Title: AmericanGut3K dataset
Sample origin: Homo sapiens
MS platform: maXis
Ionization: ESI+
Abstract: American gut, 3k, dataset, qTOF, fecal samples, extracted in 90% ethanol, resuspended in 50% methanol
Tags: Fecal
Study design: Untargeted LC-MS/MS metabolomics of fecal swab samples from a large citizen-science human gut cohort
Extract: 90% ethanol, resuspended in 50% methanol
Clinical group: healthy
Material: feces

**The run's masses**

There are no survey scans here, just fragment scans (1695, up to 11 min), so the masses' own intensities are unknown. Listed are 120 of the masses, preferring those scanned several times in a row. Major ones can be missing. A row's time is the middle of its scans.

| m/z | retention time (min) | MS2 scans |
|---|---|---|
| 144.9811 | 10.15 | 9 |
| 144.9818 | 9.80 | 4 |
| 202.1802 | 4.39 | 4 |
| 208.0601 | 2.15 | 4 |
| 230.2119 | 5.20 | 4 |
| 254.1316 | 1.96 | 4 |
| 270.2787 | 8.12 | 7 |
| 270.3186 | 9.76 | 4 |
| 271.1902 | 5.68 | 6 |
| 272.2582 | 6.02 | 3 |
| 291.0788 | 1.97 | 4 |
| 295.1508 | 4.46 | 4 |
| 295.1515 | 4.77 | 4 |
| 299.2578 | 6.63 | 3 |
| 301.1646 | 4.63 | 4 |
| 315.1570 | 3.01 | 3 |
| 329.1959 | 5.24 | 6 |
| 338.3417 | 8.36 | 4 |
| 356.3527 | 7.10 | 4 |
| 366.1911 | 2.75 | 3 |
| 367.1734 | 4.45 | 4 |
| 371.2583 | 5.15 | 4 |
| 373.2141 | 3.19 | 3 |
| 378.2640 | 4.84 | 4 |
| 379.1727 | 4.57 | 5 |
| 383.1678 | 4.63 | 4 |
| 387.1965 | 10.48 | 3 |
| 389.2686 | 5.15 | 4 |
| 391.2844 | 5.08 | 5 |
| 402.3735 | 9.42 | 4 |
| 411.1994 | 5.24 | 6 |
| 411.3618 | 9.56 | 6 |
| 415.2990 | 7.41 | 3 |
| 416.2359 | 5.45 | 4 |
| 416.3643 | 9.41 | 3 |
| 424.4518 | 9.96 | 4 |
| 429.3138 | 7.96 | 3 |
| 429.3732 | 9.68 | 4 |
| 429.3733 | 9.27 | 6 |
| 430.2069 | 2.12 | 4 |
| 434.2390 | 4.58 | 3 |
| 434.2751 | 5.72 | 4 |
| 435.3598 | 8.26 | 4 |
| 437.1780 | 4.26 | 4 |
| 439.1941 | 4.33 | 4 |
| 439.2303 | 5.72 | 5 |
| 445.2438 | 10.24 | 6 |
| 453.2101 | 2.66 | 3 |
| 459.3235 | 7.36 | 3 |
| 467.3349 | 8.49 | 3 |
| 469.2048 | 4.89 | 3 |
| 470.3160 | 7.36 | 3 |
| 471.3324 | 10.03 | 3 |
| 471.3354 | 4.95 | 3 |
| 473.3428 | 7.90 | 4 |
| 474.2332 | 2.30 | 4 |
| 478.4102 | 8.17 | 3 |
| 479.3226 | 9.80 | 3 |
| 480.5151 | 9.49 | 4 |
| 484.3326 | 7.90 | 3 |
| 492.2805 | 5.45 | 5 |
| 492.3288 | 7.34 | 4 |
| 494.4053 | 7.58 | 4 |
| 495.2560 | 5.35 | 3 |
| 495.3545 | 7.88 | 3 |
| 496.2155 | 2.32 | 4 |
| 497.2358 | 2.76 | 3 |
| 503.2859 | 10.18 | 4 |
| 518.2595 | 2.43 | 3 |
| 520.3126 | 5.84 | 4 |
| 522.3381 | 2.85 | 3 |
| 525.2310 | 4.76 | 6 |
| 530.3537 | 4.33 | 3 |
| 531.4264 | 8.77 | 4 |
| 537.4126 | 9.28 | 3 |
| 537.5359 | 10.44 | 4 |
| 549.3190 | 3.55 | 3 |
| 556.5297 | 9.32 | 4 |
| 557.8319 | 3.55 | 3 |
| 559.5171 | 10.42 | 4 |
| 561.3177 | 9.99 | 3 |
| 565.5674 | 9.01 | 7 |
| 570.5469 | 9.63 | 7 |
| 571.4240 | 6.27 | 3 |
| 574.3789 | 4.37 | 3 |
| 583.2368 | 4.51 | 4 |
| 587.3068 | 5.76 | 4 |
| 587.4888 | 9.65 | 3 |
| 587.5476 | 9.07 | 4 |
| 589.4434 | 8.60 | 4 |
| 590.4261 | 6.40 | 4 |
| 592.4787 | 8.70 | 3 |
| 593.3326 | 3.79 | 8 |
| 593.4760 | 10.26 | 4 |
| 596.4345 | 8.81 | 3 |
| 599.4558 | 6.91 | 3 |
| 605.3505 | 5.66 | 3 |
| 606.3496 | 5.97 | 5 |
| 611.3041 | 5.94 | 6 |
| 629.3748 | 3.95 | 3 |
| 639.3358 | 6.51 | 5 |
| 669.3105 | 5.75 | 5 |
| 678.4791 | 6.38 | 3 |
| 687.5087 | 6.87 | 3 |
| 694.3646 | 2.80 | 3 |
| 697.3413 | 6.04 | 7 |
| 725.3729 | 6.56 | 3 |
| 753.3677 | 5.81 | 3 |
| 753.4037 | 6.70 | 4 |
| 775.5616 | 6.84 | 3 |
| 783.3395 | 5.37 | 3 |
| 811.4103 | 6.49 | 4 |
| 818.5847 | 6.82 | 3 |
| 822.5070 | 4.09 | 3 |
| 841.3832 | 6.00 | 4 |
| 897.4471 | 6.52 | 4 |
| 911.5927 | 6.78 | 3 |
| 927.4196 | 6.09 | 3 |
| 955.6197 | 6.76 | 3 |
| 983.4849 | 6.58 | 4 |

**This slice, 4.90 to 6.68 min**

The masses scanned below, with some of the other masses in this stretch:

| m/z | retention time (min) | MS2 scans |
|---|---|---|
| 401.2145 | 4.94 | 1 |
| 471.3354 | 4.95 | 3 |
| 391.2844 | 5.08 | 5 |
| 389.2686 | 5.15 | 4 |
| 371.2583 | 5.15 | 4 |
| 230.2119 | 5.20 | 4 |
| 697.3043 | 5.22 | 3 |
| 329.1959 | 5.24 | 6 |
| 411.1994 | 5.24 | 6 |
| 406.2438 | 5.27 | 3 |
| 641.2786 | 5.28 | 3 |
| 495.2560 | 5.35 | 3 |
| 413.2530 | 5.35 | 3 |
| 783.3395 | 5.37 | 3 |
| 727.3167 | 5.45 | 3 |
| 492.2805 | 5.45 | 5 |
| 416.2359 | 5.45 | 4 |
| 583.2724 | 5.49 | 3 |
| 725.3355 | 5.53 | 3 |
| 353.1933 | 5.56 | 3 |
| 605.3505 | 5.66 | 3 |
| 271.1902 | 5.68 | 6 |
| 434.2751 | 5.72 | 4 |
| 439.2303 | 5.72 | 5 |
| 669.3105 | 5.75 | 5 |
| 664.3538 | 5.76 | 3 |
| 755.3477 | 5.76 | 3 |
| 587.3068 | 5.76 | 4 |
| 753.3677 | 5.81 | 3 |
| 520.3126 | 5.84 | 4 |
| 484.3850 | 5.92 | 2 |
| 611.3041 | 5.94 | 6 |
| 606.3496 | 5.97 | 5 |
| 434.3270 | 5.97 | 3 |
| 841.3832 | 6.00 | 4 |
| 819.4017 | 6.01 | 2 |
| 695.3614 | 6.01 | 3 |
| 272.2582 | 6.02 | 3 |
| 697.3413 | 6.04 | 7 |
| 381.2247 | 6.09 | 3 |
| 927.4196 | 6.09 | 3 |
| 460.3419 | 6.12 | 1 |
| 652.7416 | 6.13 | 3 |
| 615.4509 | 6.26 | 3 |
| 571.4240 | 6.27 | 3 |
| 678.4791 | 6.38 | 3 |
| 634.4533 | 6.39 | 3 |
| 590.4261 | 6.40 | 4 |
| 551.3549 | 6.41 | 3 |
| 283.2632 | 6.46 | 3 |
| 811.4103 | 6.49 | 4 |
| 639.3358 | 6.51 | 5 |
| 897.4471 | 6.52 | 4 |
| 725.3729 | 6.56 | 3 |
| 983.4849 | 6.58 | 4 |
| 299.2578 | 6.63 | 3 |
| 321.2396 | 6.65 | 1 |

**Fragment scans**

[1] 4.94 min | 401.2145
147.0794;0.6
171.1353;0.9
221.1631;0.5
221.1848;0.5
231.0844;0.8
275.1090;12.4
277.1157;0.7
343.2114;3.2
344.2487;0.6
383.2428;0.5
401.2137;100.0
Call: C18H34NaO8+; most likely C18H34O8 as [M+Na]+. No structure assigned. Confidence 0.96.
Structure candidates for C18H34O8 [M+Na]+, most likely first:
CCCCCCCC(=O)OCCOCCOCCOCCOCC(=O)O (45%)
CCCCC(CC)C(=O)OCCOCCOCCOCCOCC(=O)O (19%)
not listed (36%)
Fragment ions:
147.0794 = C10H11O+
275.1090 = C10H20NaO7+
343.2114 = C18H31O6+
401.2137 = C18H34NaO8+ (precursor)

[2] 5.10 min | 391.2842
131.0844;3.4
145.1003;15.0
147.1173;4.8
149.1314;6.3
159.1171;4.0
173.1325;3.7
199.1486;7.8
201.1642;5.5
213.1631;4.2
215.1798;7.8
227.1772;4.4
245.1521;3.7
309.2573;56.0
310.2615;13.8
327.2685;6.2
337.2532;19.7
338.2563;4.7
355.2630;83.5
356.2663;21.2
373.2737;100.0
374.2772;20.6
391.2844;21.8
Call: C24H38O4, seen as [M+H]+. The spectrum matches 12-Ketolithocholic acid, CC(CCC(=O)O)C1CCC2C3CCC4CC(O)CCC4(C)C3CC(=O)C12C (MSI level 2).
Fragment ions:
145.1003 = C11H13+
149.1314 = C11H17+
199.1486 = C15H19+
201.1642 = C15H21+
213.1631 = C16H21+
215.1798 = C16H23+
245.1521 = C16H21O2+
309.2573 = C23H33+
327.2685 = C23H35O+ loss of CH2O2 + H2O
337.2532 = C24H33O+ loss of 3 H2O
355.2630 = C24H35O2+ loss of 2 H2O
373.2737 = C24H37O3+ loss of H2O
391.2844 = C24H39O4+ (precursor)

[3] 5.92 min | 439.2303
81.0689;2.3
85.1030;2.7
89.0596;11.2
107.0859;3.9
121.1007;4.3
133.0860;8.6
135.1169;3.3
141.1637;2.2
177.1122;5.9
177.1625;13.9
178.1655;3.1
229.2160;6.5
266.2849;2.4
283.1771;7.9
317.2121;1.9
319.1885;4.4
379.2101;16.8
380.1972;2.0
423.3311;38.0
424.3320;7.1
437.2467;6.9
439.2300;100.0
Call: C21H36NaO8+; most likely C21H36O8 as [M+Na]+. No structure assigned. Confidence 0.80.
Fragment ions:
81.0689 = C6H9+
89.0596 = C4H9O2+
107.0859 = C8H11+
121.1007 = C9H13+
133.0860 = C6H13O3+
135.1169 = C10H15+
141.1637 = C10H21+
177.1625 = C13H21+
229.2160 = C14H29O2+
317.2121 = C20H29O3+
439.2300 = C21H36NaO8+ (precursor)

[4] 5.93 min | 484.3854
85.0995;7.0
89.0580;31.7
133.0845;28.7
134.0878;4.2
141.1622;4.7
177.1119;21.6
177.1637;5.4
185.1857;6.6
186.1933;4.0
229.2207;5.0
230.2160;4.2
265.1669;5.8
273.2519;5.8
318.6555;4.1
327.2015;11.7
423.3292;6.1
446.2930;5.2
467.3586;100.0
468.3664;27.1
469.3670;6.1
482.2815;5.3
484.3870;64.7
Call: Best ion formula, uncertain: C24H54NO8+. A better scan would help confirm this. Confidence 0.68.
Structure candidates for C24H50O8 [M+NH4]+, most likely first:
CCCCCCCCCCOCCOCCOCCOCCOCCOCCOCCO (24%)
not listed (76%)
Fragment ions:
177.1637 = C13H21+
327.2015 = C14H31O8+
423.3292 = C22H47O7+ loss of C2H7NO
467.3586 = C24H51O8+ loss of NH3
484.3870 = C24H54NO8+ (precursor)

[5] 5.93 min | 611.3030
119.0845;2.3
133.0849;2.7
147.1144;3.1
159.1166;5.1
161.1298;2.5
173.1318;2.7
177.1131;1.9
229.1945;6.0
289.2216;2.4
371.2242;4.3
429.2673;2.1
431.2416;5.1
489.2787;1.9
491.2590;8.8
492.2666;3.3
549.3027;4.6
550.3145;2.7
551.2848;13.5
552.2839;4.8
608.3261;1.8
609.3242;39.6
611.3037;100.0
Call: Best ion formula, uncertain: C29H48NaO12+. A better scan would help confirm this.

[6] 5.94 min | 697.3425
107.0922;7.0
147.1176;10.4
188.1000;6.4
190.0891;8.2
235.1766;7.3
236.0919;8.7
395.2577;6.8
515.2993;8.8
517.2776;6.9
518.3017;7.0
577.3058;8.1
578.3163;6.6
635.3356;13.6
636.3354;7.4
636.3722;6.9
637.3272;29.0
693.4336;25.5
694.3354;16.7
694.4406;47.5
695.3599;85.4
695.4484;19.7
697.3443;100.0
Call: Best ion formula, uncertain: C33H54NaO14+. A better scan would help confirm this. Much of the strong signal is not assigned to this ion.

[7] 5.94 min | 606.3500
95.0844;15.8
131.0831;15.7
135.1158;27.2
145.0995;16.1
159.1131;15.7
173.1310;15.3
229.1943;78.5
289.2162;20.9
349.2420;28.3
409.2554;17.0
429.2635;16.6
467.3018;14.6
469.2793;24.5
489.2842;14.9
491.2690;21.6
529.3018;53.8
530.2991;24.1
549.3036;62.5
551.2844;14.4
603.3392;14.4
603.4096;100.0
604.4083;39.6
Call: Best ion formula, uncertain: C29H52NO12+. A better scan would help confirm this. Confidence 0.79.
Fragment ions:
95.0844 = C7H11+
135.1158 = C10H15+
173.1310 = C13H17+
229.1943 = C17H25+
289.2162 = C19H29O2+
409.2554 = C23H37O6+
429.2635 = C26H37O5+
467.3018 = C26H43O7+
469.2793 = C25H41O8+
489.2842 = C28H41O7+
491.2690 = C23H41NO10+•
529.3018 = C27H45O10+ loss of C2H7NO2

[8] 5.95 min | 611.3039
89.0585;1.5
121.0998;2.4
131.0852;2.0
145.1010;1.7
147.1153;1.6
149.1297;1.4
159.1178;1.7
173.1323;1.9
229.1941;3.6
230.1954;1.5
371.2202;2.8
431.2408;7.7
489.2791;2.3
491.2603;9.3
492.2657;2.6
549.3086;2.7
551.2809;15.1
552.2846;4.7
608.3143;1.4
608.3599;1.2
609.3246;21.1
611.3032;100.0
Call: Best ion formula, uncertain: C29H48NaO12+. A better scan would help confirm this. Confidence 0.79.
Fragment ions:
89.0585 = C4H9O2+
131.0852 = C10H11+
145.1010 = C11H13+
173.1323 = C13H17+
229.1941 = C17H25+
371.2202 = C21H32NaO4+
431.2408 = C23H36NaO6+
489.2791 = C26H42NaO7+
551.2809 = C27H44NaO10+ loss of C2H4O2
611.3032 = C29H48NaO12+ (precursor)

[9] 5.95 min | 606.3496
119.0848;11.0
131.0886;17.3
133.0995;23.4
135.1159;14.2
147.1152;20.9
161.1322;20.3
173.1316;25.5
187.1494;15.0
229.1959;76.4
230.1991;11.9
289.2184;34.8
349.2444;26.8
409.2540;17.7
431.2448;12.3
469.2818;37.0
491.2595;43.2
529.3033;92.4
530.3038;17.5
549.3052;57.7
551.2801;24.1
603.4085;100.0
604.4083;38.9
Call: Best ion formula, uncertain: C29H52NO12+. Another ion of the same compound would help confirm this.

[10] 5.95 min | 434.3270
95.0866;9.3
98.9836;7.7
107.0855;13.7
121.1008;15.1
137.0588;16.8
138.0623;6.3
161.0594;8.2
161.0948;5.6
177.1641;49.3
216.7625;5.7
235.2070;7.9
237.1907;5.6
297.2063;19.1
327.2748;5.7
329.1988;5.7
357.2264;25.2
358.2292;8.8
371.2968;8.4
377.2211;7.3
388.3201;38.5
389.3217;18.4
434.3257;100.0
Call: Best ion formula, uncertain: C26H44NO4+. Confidence 0.87.
Fragment ions:
107.0855 = C8H11+
121.1008 = C9H13+
137.0588 = C8H9O2+
161.0594 = C10H9O2+
161.0948 = C11H13O+
177.1641 = C13H21+
297.2063 = C17H29O4+
388.3201 = C25H42NO2+ loss of CH2O2
434.3257 = C26H44NO4+ (precursor)

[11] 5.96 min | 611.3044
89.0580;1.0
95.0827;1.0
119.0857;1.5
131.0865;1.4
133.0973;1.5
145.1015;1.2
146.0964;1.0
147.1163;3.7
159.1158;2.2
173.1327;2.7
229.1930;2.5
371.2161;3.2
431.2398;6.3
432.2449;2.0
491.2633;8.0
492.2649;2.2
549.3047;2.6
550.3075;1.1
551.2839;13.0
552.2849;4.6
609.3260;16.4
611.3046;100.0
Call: Best ion formula, uncertain: C29H48NaO12+. A better scan would help confirm this. Confidence 0.88.
Fragment ions:
119.0857 = C9H11+
145.1015 = C11H13+
147.1163 = C11H15+
159.1158 = C12H15+
173.1327 = C13H17+
371.2161 = C21H32NaO4+
431.2398 = C23H36NaO6+
549.3047 = C28H46NaO9+ loss of CH2O3
611.3046 = C29H48NaO12+ (precursor)

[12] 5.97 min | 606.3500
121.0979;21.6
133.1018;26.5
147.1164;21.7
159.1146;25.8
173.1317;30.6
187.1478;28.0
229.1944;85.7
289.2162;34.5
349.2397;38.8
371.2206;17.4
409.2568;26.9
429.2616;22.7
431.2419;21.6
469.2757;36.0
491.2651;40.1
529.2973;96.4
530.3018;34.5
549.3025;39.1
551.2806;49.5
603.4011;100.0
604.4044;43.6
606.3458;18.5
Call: Best ion formula, uncertain: C29H52NO12+. Another ion of the same compound would help confirm this. Confidence 0.80.
Fragment ions:
133.1018 = C10H13+
147.1164 = C11H15+
173.1317 = C13H17+
187.1478 = C14H19+
229.1944 = C17H25+
289.2162 = C19H29O2+
409.2568 = C23H37O6+
429.2616 = C26H37O5+
469.2757 = C25H41O8+
491.2651 = C27H39O8+
529.2973 = C27H45O10+ loss of C2H7NO2
606.3458 = C29H52NO12+ (precursor)

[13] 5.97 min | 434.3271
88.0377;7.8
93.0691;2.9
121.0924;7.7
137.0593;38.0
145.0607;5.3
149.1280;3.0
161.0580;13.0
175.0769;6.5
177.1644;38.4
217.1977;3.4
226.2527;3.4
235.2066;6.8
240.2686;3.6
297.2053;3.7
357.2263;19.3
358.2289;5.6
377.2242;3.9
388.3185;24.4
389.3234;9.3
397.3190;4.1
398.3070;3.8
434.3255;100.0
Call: Best ion formula, uncertain: C26H44NO4+. Confidence 0.90.
Structure candidates for C26H43NO4 [M+H]+, most likely first:
N-[(4-hydroxy-3-methoxyphenyl)methyl]-12-oxooctadecanamide, CCCCCCC(=O)CCCCCCCCCCC(=O)NCc1ccc(O)c(OC)c1 (9%)
CCCCCCC(O)CC=CCCCCCCCC(=O)NCc1ccc(O)c(OC)c1 (8%)
N-[(4-hydroxy-3-methoxyphenyl)methyl]-9-oxooctadecanamide, CCCCCCCCCC(=O)CCCCCCCC(=O)NCc1ccc(O)c(OC)c1 (6%)
COc1cc(CNC(=O)CCCCCCCC=CCCCCCCCCO)ccc1O (in silico) (3%)
CCCCCCCCC=CC(O)CCCCCCC(=O)NCc1ccc(O)c(OC)c1 (in silico) (3%)
not listed (71%)
Fragment ions:
93.0691 = C7H9+
137.0593 = C8H9O2+
177.1644 = C13H21+
226.2527 = C15H32N+
235.2066 = C16H27O+
240.2686 = C16H34N+
297.2053 = C17H29O4+
388.3185 = C25H42NO2+ loss of CH2O2
398.3070 = C26H40NO2+ loss of 2 H2O
434.3255 = C26H44NO4+ (precursor)

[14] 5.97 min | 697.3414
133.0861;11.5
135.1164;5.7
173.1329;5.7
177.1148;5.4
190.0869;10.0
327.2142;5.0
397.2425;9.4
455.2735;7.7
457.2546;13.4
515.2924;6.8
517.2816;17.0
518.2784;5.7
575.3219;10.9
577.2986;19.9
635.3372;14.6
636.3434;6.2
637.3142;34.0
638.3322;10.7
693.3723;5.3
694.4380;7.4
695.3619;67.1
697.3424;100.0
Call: Best ion formula, uncertain: C33H54NaO14+. A better scan would help confirm this. Confidence 0.80.
Fragment ions:
133.0861 = C6H13O3+
135.1164 = C10H15+
173.1329 = C13H17+
397.2425 = C18H37O9+
455.2735 = C26H40NaO5+
457.2546 = C25H38NaO6+
517.2816 = C22H45O13+
575.3219 = C32H47O9+
635.3372 = C32H52NaO11+ loss of CH2O3
637.3142 = C31H50NaO12+ loss of C2H4O2
638.3322 = C33H50O12+•
697.3424 = C33H54NaO14+ (precursor)

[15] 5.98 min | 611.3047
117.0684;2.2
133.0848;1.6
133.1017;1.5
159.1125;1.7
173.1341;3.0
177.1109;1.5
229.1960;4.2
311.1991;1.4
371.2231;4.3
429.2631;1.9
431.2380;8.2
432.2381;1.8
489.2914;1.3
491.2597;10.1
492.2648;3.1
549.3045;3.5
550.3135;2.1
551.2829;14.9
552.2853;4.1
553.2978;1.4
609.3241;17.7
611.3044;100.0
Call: Best ion formula, uncertain: C29H48NaO12+. A better scan would help confirm this. Confidence 0.88.
Fragment ions:
133.0848 = C6H13O3+
133.1017 = C10H13+
229.1960 = C17H25+
429.2631 = C26H37O5+
431.2380 = C23H36NaO6+
489.2914 = C21H45O12+
549.3045 = C28H46NaO9+ loss of CH2O3
550.3135 = C28H47NaO9+•
611.3044 = C29H48NaO12+ (precursor)

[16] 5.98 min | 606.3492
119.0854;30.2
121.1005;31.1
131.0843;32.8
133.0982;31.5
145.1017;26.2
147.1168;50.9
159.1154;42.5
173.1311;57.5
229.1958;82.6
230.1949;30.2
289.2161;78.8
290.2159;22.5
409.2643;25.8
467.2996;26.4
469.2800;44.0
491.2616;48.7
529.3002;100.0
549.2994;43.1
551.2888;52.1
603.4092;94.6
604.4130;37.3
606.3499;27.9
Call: Ion formula C29H52NO12+; adduct and structure open. A better scan would help confirm this. Confidence 0.94.
Fragment ions:
119.0854 = C9H11+
121.1005 = C9H13+
131.0843 = C10H11+
145.1017 = C11H13+
147.1168 = C11H15+
173.1311 = C13H17+
229.1958 = C17H25+
289.2161 = C19H29O2+
467.2996 = C26H43O7+
469.2800 = C25H41O8+
491.2616 = C27H39O8+
529.3002 = C27H45O10+ loss of C2H7NO2
606.3499 = C29H52NO12+ (precursor)

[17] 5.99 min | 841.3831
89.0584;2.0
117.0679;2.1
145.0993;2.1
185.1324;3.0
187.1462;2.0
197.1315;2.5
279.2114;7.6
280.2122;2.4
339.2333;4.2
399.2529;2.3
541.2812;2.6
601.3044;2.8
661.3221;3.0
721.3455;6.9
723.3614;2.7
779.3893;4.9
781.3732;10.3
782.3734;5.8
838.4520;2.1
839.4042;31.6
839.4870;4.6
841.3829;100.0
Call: Best ion formula, uncertain: C41H54N8NaO10+. A better scan would help confirm this.

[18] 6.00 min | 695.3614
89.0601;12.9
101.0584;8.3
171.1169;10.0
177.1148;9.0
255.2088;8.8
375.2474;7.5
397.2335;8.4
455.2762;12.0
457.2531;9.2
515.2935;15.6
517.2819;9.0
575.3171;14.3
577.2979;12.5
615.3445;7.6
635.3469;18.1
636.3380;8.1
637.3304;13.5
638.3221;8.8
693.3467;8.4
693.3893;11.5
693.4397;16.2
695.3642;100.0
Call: Best ion formula, uncertain: C36H55O13+. A better scan would help confirm this.

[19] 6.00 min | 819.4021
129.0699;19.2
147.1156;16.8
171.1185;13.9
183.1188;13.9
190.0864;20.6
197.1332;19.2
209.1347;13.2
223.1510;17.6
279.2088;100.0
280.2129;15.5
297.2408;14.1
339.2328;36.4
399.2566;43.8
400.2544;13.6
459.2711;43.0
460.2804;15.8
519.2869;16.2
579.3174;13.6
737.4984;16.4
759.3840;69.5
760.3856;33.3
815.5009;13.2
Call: Best ion formula, uncertain: C39H63O18+. A better scan would help confirm this. Confidence 0.76.
Fragment ions:
129.0699 = C10H9+
147.1156 = C11H15+
197.1332 = C15H17+
279.2088 = C21H27+
297.2408 = C18H33O3+
339.2328 = C23H31O2+
399.2566 = C18H39O9+
459.2711 = C27H39O6+
460.2804 = C27H40O6+•

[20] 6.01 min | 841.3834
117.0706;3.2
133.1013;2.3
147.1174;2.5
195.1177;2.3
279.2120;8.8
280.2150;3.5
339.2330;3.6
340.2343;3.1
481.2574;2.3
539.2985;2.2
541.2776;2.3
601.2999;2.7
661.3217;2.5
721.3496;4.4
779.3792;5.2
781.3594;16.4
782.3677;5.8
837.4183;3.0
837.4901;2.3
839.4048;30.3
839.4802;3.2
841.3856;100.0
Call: Best ion formula, uncertain: C41H54N8NaO10+. A better scan would help confirm this.

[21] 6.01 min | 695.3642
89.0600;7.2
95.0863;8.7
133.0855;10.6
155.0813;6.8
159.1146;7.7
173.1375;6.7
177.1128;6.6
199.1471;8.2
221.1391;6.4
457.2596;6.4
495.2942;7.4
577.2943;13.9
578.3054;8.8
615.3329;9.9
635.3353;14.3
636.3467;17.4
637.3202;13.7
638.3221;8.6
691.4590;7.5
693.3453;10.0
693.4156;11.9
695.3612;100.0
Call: Best ion formula, uncertain: C36H55O13+. A better scan would help confirm this.

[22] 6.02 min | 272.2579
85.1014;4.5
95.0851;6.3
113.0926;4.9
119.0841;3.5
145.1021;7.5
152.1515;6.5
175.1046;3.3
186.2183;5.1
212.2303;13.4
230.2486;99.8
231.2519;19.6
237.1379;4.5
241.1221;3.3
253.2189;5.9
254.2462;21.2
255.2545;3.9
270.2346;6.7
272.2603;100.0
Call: Precursor loses H2O to 254.2462. Ranked ion formulas (unconfirmed): C16H34NO2+, score 0.88. If right, neutral C16H33NO2, [M+H]+. Under C16H34NO2+: assigned ions: 254.2462 C16H32NO+, 230.2486 C14H32NO+, 95.0851 C7H11+, 85.1014 C6H13+.

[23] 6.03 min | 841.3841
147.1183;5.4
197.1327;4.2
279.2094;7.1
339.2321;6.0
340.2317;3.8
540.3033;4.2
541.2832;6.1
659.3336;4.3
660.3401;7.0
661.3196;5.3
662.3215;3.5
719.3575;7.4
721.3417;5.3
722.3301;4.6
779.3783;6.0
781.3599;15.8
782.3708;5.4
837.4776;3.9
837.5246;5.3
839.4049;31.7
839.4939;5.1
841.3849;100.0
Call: Best ion formula, uncertain: C41H54N8NaO10+. A better scan would help confirm this. Confidence 0.79.
Fragment ions:
197.1327 = C15H17+
719.3575 = C37H52N4NaO9+
781.3599 = C39H50N8NaO8+ loss of C2H4O2
841.3849 = C41H54N8NaO10+ (precursor)

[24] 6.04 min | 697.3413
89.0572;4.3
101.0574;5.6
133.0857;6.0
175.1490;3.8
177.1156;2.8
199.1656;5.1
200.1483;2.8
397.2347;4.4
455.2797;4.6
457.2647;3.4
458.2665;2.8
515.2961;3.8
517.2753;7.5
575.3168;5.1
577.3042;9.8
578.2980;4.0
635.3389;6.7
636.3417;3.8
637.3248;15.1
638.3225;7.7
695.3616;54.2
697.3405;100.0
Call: Best ion formula, uncertain: C33H54NaO14+. A better scan would help confirm this.

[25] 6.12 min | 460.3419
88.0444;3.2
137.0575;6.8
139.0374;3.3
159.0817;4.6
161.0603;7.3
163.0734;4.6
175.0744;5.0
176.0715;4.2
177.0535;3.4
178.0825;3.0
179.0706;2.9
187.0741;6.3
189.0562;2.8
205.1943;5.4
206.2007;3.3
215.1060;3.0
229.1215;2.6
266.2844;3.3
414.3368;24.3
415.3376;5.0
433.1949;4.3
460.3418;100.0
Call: Best ion formula, uncertain: C28H46NO4+. Confidence 0.84.
Fragment ions:
161.0603 = C10H9O2+
175.0744 = C11H11O2+
177.0535 = C10H9O3+
179.0706 = C10H11O3+
187.0741 = C12H11O2+
205.1943 = C15H25+
215.1060 = C14H15O2+
229.1215 = C15H17O2+
266.2844 = C18H36N+
414.3368 = C27H44NO2+ loss of CH2O2
460.3418 = C28H46NO4+ (precursor)

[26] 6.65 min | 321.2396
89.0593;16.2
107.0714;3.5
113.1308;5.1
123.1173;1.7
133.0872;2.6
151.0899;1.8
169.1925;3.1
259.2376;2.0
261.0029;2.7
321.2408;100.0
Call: Ion formula C18H34NaO3+; adduct and structure open. Another ion of the same compound would help confirm this. Confidence 0.97.
Fragment ions:
123.1173 = C9H15+
321.2408 = C18H34NaO3+ (precursor)

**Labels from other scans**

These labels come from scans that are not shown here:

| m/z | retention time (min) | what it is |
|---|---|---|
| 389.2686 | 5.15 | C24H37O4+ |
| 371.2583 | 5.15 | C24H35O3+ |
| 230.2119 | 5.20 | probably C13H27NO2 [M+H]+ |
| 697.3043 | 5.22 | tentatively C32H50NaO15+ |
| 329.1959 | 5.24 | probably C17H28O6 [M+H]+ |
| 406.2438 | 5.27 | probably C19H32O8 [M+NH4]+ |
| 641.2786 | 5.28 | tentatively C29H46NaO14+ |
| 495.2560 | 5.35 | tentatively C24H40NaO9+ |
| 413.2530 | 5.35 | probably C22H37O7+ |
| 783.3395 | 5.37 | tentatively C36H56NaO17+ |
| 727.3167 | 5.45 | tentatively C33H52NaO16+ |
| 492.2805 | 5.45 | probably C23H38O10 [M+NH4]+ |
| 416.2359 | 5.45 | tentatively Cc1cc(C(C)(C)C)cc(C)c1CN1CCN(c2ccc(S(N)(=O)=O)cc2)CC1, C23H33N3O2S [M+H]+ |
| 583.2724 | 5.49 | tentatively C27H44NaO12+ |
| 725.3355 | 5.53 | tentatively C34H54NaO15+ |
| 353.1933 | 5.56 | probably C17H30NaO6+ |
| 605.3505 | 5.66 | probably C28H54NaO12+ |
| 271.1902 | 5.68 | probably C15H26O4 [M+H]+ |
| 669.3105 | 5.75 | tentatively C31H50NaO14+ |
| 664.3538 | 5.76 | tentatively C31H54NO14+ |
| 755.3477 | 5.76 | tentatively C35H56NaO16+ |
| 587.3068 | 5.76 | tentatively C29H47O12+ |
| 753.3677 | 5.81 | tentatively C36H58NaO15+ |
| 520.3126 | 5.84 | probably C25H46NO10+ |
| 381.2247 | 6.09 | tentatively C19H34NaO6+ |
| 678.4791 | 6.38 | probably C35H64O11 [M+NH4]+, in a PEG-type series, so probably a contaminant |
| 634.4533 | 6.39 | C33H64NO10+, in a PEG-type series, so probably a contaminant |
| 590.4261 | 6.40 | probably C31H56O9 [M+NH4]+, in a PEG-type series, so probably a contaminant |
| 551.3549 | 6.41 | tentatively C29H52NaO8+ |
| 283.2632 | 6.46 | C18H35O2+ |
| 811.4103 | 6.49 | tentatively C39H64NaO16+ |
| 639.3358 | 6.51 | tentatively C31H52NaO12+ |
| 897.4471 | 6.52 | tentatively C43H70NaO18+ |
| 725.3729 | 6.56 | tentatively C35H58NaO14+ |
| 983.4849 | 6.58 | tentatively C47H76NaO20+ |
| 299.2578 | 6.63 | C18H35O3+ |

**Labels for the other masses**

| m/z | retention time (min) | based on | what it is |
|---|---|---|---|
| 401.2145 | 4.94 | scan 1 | probably C18H34O8 [M+Na]+ |
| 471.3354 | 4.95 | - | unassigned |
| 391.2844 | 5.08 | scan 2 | putatively 12-Ketolithocholic acid, C24H38O4 [M+H]+ |
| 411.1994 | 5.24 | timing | probably [M+Na]+ of the molecule that gives 406.2438 (C19H32O8) |
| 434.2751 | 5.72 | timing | probably [M+NH4]+ of the molecule that gives 439.2303 (C21H36O8) |
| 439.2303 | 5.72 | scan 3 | probably C21H36O8 [M+Na]+ |
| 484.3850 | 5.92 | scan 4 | tentatively C24H54NO8+ |
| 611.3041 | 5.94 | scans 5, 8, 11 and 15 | tentatively C29H48NaO12+ |
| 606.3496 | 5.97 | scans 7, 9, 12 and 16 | tentatively C29H52NO12+ |
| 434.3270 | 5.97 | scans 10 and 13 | tentatively C26H44NO4+ |
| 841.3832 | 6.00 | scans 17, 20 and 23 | tentatively C41H54N8NaO10+ |
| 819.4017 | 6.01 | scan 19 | tentatively C39H63O18+ |
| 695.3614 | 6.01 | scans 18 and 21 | tentatively C36H55O13+ |
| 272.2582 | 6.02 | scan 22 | unassigned |
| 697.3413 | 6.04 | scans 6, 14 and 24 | tentatively C33H54NaO14+ (the spectrum may be mixed) |
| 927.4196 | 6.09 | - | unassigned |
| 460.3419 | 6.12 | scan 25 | tentatively C28H46NO4+ |
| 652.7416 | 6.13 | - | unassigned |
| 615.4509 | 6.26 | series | likely a PEG-type polymer or detergent, one of a series 44.026 Da apart in neutral mass |
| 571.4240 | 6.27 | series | likely a PEG-type polymer or detergent, one of a series 44.026 Da apart in neutral mass |
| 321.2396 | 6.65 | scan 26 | probably C18H34NaO3+ |

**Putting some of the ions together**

- At 5.27 min, 2 masses probably come from one molecule, C19H32O8: 406.2438 [M+NH4]+ and 411.1994 [M+Na]+.
- At 5.72 min, 2 masses probably come from one molecule, C21H36O8: 439.2303 [M+Na]+ and 434.2751 [M+NH4]+.